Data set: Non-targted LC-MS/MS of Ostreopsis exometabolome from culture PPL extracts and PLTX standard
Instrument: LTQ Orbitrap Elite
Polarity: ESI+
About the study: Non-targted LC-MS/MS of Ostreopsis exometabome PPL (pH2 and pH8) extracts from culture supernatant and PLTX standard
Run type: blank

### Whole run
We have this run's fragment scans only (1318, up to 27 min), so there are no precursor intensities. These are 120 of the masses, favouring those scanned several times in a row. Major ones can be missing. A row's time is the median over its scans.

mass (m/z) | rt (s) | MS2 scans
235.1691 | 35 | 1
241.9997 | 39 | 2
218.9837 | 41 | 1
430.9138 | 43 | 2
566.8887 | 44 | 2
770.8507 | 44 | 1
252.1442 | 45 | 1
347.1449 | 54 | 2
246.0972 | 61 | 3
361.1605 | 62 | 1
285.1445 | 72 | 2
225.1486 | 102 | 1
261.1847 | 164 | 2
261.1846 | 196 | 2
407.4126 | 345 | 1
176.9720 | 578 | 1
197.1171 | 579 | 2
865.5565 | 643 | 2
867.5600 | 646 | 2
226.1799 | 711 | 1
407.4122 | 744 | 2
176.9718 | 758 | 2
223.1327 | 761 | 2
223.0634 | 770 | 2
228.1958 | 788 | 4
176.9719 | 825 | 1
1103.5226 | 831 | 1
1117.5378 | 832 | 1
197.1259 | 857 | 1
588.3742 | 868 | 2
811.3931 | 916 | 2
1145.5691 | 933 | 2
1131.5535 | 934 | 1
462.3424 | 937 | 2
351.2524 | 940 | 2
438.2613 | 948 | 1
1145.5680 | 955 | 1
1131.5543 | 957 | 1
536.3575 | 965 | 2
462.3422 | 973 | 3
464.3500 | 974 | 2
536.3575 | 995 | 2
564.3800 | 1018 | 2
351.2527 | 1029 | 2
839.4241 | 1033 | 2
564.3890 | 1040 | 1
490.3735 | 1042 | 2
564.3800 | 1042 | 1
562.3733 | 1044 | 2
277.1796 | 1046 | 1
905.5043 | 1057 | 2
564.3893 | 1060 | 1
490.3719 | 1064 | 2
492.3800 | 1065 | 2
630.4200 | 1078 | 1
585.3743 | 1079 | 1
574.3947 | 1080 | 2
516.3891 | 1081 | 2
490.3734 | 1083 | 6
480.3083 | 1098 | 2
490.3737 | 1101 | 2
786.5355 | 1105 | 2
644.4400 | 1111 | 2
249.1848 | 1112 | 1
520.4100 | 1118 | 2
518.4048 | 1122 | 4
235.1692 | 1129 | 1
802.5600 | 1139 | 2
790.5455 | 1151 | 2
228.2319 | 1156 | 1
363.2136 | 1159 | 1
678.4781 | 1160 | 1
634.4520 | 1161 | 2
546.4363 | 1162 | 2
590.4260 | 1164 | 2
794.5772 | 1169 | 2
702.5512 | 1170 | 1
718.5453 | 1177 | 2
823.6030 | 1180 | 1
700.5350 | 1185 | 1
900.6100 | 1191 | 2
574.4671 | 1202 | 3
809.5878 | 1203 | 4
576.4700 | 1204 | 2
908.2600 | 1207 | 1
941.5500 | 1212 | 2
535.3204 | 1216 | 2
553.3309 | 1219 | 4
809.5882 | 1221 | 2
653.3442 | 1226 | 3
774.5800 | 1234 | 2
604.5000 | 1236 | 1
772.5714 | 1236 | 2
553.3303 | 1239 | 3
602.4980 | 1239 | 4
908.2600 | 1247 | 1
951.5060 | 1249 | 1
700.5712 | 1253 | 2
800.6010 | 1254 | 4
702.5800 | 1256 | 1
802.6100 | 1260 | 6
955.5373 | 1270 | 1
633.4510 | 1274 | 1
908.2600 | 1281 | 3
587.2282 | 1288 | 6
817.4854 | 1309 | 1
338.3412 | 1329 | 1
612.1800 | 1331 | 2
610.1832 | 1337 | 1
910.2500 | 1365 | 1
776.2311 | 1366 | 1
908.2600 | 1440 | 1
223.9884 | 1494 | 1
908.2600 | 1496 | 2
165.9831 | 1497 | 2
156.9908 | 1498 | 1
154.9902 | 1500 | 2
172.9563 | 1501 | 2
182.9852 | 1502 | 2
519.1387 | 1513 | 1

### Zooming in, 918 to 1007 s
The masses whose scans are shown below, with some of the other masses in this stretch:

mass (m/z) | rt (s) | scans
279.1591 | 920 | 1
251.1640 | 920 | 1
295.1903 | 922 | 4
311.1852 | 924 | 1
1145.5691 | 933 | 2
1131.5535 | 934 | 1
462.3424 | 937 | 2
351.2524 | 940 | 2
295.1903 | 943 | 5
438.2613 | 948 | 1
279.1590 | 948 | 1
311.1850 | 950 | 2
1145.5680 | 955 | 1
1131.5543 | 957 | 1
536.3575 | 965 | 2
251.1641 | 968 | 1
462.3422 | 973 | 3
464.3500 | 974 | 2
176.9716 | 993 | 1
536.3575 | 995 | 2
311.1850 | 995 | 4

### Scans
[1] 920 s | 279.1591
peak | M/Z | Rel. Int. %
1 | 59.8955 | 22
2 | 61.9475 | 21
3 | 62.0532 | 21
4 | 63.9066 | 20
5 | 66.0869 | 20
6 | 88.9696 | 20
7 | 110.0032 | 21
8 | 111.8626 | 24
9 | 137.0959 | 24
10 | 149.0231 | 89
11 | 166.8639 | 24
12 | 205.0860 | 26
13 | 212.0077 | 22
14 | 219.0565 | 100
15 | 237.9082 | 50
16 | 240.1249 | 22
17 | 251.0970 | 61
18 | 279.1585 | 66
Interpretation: Tentative composition C16H23O4+.

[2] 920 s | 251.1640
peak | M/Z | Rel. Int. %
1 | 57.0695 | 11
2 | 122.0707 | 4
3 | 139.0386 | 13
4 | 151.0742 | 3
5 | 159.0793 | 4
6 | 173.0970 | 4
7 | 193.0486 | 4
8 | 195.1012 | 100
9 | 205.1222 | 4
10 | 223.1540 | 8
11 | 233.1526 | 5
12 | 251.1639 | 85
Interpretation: Ion formula C15H23O3+; adduct and structure open. This ion alone may not settle the call.
Peak assignments:
57.0695 = C4H9+
139.0386 = C7H7O3+
195.1012 = C11H15O3+
205.1222 = C13H17O2+
233.1526 = C15H21O2+
251.1639 = precursor

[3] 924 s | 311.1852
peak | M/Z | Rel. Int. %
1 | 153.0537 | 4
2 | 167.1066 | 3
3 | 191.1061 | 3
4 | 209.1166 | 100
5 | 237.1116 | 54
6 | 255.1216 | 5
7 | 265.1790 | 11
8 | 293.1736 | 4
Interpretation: Tentative composition C17H27O5+.
Peak assignments:
153.0537 = C8H9O3+
209.1166 = C12H17O3+
237.1116 = C13H17O4+
255.1216 = C13H19O5+
265.1790 = C16H25O3+

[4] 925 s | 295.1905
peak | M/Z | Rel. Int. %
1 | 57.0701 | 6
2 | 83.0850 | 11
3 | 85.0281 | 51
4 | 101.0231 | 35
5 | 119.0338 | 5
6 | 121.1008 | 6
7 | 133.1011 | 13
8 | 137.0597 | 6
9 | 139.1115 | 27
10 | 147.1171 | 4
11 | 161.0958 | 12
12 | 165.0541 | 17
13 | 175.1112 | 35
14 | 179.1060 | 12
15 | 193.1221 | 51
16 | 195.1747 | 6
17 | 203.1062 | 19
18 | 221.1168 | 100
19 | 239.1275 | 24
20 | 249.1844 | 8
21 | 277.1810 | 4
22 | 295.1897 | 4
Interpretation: Likely formula C17H26O4 ([M+H]+, ion C17H27O4+).
Peak assignments:
57.0701 = C4H9+
83.0850 = C6H11+
85.0281 = C4H5O2+
101.0231 = C4H5O3+
119.0338 = C4H7O4+
121.1008 = C9H13+
133.1011 = C10H13+
137.0597 = C8H9O2+
139.1115 = C9H15O+
147.1171 = C11H15+
161.0958 = C11H13O+
165.0541 = C9H9O3+
175.1112 = C12H15O+
179.1060 = C11H15O2+
193.1221 = C12H17O2+
195.1747 = C13H23O+
221.1168 = C13H17O3+
239.1275 = C13H19O4+
249.1844 = C16H25O2+
295.1897 = precursor

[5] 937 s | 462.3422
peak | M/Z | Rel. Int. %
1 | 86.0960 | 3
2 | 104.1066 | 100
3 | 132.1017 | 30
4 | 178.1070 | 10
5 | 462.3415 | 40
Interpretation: Ion formula C24H48NO7+; adduct and structure open.
Peak assignments:
104.1066 = C5H14NO+
132.1017 = C6H14NO2+
178.1070 = C7H16NO4+
462.3415 = precursor

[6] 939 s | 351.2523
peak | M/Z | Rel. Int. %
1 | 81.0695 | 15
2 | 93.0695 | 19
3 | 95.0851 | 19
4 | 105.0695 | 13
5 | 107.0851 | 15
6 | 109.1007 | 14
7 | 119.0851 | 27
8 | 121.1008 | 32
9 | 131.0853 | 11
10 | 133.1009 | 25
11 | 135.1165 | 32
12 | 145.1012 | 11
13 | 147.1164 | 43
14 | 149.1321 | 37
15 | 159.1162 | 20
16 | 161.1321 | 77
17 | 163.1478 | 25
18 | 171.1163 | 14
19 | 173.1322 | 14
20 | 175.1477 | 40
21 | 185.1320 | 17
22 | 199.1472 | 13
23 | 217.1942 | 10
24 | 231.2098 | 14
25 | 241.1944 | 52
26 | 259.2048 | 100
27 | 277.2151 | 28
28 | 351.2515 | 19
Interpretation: Likely the lipid MG 18:4 (C21H34O4, [M+H]+).
Peak assignments:
81.0695 = C6H9+
93.0695 = C7H9+
95.0851 = C7H11+
105.0695 = C8H9+
107.0851 = C8H11+
109.1007 = C8H13+
119.0851 = C9H11+
121.1008 = C9H13+
131.0853 = C10H11+
133.1009 = C10H13+
135.1165 = C10H15+
145.1012 = C11H13+
147.1164 = C11H15+
149.1321 = C11H17+
159.1162 = C12H15+
161.1321 = C12H17+
163.1478 = C12H19+
171.1163 = C13H15+
173.1322 = C13H17+
175.1477 = C13H19+
185.1320 = C14H17+
217.1942 = C16H25+
231.2098 = C17H27+
241.1944 = C18H25+
259.2048 = C18H27O+
277.2151 = C18H29O2+
351.2515 = precursor

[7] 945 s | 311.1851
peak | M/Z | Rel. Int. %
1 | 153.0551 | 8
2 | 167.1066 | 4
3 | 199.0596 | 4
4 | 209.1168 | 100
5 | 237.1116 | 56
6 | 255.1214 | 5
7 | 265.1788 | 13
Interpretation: Tentative composition C17H27O5+.
Peak assignments:
153.0551 = C8H9O3+
209.1168 = C12H17O3+
237.1116 = C13H17O4+
255.1214 = C13H19O5+
265.1788 = C16H25O3+

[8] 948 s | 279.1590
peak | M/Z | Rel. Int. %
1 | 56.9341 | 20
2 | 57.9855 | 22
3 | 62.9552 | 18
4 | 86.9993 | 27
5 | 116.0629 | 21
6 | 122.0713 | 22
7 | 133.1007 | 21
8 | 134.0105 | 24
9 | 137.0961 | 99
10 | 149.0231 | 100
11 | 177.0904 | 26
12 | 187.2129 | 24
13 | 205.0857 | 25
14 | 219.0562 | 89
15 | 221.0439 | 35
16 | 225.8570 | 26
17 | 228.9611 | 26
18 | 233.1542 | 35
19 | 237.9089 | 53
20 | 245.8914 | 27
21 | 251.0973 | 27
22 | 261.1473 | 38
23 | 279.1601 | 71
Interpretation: Likely formula C16H22O4 ([M+H]+, ion C16H23O4+).

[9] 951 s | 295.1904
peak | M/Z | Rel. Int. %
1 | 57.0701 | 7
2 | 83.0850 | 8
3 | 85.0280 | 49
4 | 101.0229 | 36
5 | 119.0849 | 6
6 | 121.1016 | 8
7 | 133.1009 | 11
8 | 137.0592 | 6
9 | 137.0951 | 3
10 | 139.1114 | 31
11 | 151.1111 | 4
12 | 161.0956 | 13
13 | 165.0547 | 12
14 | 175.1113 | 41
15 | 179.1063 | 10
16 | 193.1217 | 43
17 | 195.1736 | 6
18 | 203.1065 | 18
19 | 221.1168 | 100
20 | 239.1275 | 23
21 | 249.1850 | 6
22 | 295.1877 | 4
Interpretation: Likely formula C17H26O4 ([M+H]+, ion C17H27O4+).
Peak assignments:
57.0701 = C4H9+
83.0850 = C6H11+
85.0280 = C4H5O2+
101.0229 = C4H5O3+
119.0849 = C9H11+
121.1016 = C9H13+
133.1009 = C10H13+
137.0592 = C8H9O2+
139.1114 = C9H15O+
151.1111 = C10H15O+
161.0956 = C11H13O+
165.0547 = C9H9O3+
175.1113 = C12H15O+
179.1063 = C11H15O2+
193.1217 = C12H17O2+
195.1736 = C13H23O+
221.1168 = C13H17O3+
239.1275 = C13H19O4+
249.1850 = C16H25O2+
295.1877 = precursor

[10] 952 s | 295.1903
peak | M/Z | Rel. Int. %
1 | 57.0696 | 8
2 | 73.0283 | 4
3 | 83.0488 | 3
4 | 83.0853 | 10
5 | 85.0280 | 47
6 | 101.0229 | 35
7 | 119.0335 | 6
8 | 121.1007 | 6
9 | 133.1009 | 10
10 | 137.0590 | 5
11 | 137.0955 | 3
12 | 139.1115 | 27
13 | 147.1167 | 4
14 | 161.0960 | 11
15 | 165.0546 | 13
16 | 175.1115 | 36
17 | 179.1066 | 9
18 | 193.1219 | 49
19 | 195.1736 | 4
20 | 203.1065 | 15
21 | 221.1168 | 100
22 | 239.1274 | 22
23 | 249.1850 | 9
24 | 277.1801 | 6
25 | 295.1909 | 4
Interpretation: Likely formula C17H26O4 ([M+H]+, ion C17H27O4+).
Peak assignments:
57.0696 = C4H9+
83.0853 = C6H11+
85.0280 = C4H5O2+
101.0229 = C4H5O3+
119.0335 = C4H7O4+
121.1007 = C9H13+
133.1009 = C10H13+
137.0590 = C8H9O2+
139.1115 = C9H15O+
147.1167 = C11H15+
161.0960 = C11H13O+
165.0546 = C9H9O3+
175.1115 = C12H15O+
179.1066 = C11H15O2+
193.1219 = C12H17O2+
221.1168 = C13H17O3+
239.1274 = C13H19O4+
249.1850 = C16H25O2+
277.1801 = C17H25O3+
295.1909 = precursor

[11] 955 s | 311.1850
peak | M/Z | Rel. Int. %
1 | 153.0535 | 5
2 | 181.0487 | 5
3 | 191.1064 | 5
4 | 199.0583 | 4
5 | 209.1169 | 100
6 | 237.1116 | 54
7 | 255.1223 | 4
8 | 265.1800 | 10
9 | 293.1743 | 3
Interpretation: Likely formula C17H26O5 ([M+H]+, ion C17H27O5+).
Peak assignments:
153.0535 = C8H9O3+
181.0487 = C9H9O4+
191.1064 = C12H15O2+
209.1169 = C12H17O3+
237.1116 = C13H17O4+
265.1800 = C16H25O3+

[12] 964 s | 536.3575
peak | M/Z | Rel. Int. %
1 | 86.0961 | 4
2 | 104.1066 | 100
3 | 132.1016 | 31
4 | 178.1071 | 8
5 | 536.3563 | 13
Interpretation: Best formula C30H49NO7 as [M+H]+; not identified further.
Peak assignments:
104.1066 = C5H14NO+
132.1016 = C6H14NO2+
178.1071 = C7H16NO4+
536.3563 = precursor

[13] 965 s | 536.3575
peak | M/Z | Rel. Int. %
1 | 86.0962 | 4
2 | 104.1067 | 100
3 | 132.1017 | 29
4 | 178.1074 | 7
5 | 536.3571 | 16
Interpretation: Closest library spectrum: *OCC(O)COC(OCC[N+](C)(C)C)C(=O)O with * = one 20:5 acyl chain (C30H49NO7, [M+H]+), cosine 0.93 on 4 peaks; too weak to name it. Candidate ion formulas, none certain: C30H50NO7+ 0.86. Top candidate: [M+H]+ of C30H49NO7. If C30H50NO7+: fragments: 178.1074 C7H16NO4+, 132.1017 C6H14NO2+, 104.1067 C5H14NO+, 86.0962 C5H12N+.

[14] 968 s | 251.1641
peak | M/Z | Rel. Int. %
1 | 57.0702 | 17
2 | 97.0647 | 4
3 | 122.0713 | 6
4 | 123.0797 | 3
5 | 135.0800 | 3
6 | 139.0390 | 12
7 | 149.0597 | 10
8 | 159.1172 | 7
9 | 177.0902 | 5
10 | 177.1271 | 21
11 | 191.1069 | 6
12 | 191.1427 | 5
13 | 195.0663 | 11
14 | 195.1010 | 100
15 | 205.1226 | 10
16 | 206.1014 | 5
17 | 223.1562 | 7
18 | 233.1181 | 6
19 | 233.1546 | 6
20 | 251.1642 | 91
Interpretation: Ion formula C15H23O3+; adduct and structure open.
Peak assignments:
57.0702 = C4H9+
97.0647 = C6H9O+
139.0390 = C7H7O3+
149.0597 = C9H9O2+
159.1172 = C12H15+
177.0902 = C11H13O2+
177.1271 = C12H17O+
191.1069 = C12H15O2+
191.1427 = C13H19O+
195.1010 = C11H15O3+
205.1226 = C13H17O2+
251.1642 = precursor

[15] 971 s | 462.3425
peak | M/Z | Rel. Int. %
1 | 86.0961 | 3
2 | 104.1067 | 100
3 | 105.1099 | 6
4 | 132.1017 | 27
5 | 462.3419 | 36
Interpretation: Ion formula C24H48NO7+; adduct and structure open.
Peak assignments:
104.1067 = C5H14NO+
132.1017 = C6H14NO2+
462.3419 = precursor
Possible structures for C24H47NO7 [M+H]+ (probability):
LDGCC 14:0, CCCCCCCCCCCCCC(=O)OCC(O)COC(OCC[N+](C)(C)C)C(=O)[O-] (0.38)
none of these (0.62)

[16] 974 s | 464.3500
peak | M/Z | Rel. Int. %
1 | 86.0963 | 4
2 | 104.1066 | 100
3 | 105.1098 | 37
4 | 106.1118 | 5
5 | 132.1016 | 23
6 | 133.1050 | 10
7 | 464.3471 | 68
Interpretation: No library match. Formula: undetermined. Low-mass fragments fit 132.1016 C6H14NO2+, 104.1066 C5H14NO+.

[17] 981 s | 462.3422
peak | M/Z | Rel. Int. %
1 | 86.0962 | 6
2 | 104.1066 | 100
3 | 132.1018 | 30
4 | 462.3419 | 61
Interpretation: Ion formula C24H48NO7+; adduct and structure open.
Peak assignments:
86.0962 = C5H12N+
104.1066 = C5H14NO+
132.1018 = C6H14NO2+
462.3419 = precursor
Possible structures for C24H47NO7 [M+H]+ (probability):
LDGCC 14:0, CCCCCCCCCCCCCC(=O)OCC(O)COC(OCC[N+](C)(C)C)C(=O)[O-] (0.38)
none of these (0.62)

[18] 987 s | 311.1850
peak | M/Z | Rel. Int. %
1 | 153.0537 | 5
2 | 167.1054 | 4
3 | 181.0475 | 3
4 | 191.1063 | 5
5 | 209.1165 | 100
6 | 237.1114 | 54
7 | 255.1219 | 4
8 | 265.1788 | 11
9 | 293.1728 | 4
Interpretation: Likely formula C17H26O5 ([M+H]+, ion C17H27O5+).
Peak assignments:
153.0537 = C8H9O3+
167.1054 = C10H15O2+
191.1063 = C12H15O2+
209.1165 = C12H17O3+
237.1114 = C13H17O4+
255.1219 = C13H19O5+
265.1788 = C16H25O3+

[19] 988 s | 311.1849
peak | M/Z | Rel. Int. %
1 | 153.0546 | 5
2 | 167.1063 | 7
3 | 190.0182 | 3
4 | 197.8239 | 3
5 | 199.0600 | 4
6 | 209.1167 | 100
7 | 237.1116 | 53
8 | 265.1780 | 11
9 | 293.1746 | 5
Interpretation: Tentative composition C17H27O5+.
Peak assignments:
153.0546 = C8H9O3+
167.1063 = C10H15O2+
209.1167 = C12H17O3+
237.1116 = C13H17O4+
293.1746 = C17H25O4+

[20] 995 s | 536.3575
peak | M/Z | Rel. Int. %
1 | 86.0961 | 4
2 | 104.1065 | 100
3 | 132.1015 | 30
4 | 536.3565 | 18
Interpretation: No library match. Candidate ion formulas, none certain: C30H50NO7+ 0.83. Top candidate: [M+H]+ of C30H49NO7. If C30H50NO7+: fragments: 132.1015 C6H14NO2+, 104.1065 C5H14NO+.

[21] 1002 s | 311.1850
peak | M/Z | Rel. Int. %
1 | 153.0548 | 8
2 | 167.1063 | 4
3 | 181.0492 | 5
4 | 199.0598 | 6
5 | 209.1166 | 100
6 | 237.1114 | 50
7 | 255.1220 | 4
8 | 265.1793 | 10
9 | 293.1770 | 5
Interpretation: Likely formula C17H26O5 ([M+H]+, ion C17H27O5+).
Peak assignments:
153.0548 = C8H9O3+
167.1063 = C10H15O2+
181.0492 = C9H9O4+
199.0598 = C9H11O5+
209.1166 = C12H17O3+
237.1114 = C13H17O4+
265.1793 = C16H25O3+

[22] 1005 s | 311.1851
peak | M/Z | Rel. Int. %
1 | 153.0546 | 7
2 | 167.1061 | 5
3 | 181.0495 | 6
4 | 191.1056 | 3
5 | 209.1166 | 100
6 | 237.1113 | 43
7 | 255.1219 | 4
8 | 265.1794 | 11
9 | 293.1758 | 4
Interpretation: Tentative composition C17H27O5+.
Peak assignments:
153.0546 = C8H9O3+
167.1061 = C10H15O2+
181.0495 = C9H9O4+
209.1166 = C12H17O3+
237.1113 = C13H17O4+
265.1794 = C16H25O3+

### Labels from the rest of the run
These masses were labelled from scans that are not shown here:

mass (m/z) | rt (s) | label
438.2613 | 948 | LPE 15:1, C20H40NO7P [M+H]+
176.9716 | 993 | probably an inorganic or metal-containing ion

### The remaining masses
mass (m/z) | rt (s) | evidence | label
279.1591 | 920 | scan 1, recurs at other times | tentatively C16H23O4+ (perhaps background, or a peak's tail)
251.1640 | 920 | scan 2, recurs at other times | probably C15H23O3+ (perhaps background, or a peak's tail)
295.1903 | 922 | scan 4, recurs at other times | probably C17H26O4 [M+H]+ (perhaps background, or a peak's tail)
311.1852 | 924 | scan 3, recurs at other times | tentatively C17H27O5+ (perhaps background, or a peak's tail)
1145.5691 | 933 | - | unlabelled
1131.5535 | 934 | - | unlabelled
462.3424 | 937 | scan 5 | C24H48NO7+
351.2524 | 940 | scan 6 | likely MG 18:4, C21H34O4 [M+H]+
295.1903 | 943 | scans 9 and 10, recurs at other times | probably C17H26O4 [M+H]+ (perhaps background, or a peak's tail)
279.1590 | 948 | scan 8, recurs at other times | probably C16H22O4 [M+H]+ (perhaps background, or a peak's tail)
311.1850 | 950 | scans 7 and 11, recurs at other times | probably C17H26O5 [M+H]+ (perhaps background, or a peak's tail)
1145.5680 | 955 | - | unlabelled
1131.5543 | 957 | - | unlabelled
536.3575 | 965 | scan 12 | probably C30H49NO7 [M+H]+
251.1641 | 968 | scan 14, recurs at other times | C15H23O3+ (perhaps background, or a peak's tail)
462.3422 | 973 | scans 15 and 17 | C24H48NO7+
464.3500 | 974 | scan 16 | unlabelled
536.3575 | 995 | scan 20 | unlabelled
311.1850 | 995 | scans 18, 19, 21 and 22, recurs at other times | probably C17H26O5 [M+H]+ (perhaps background, or a peak's tail)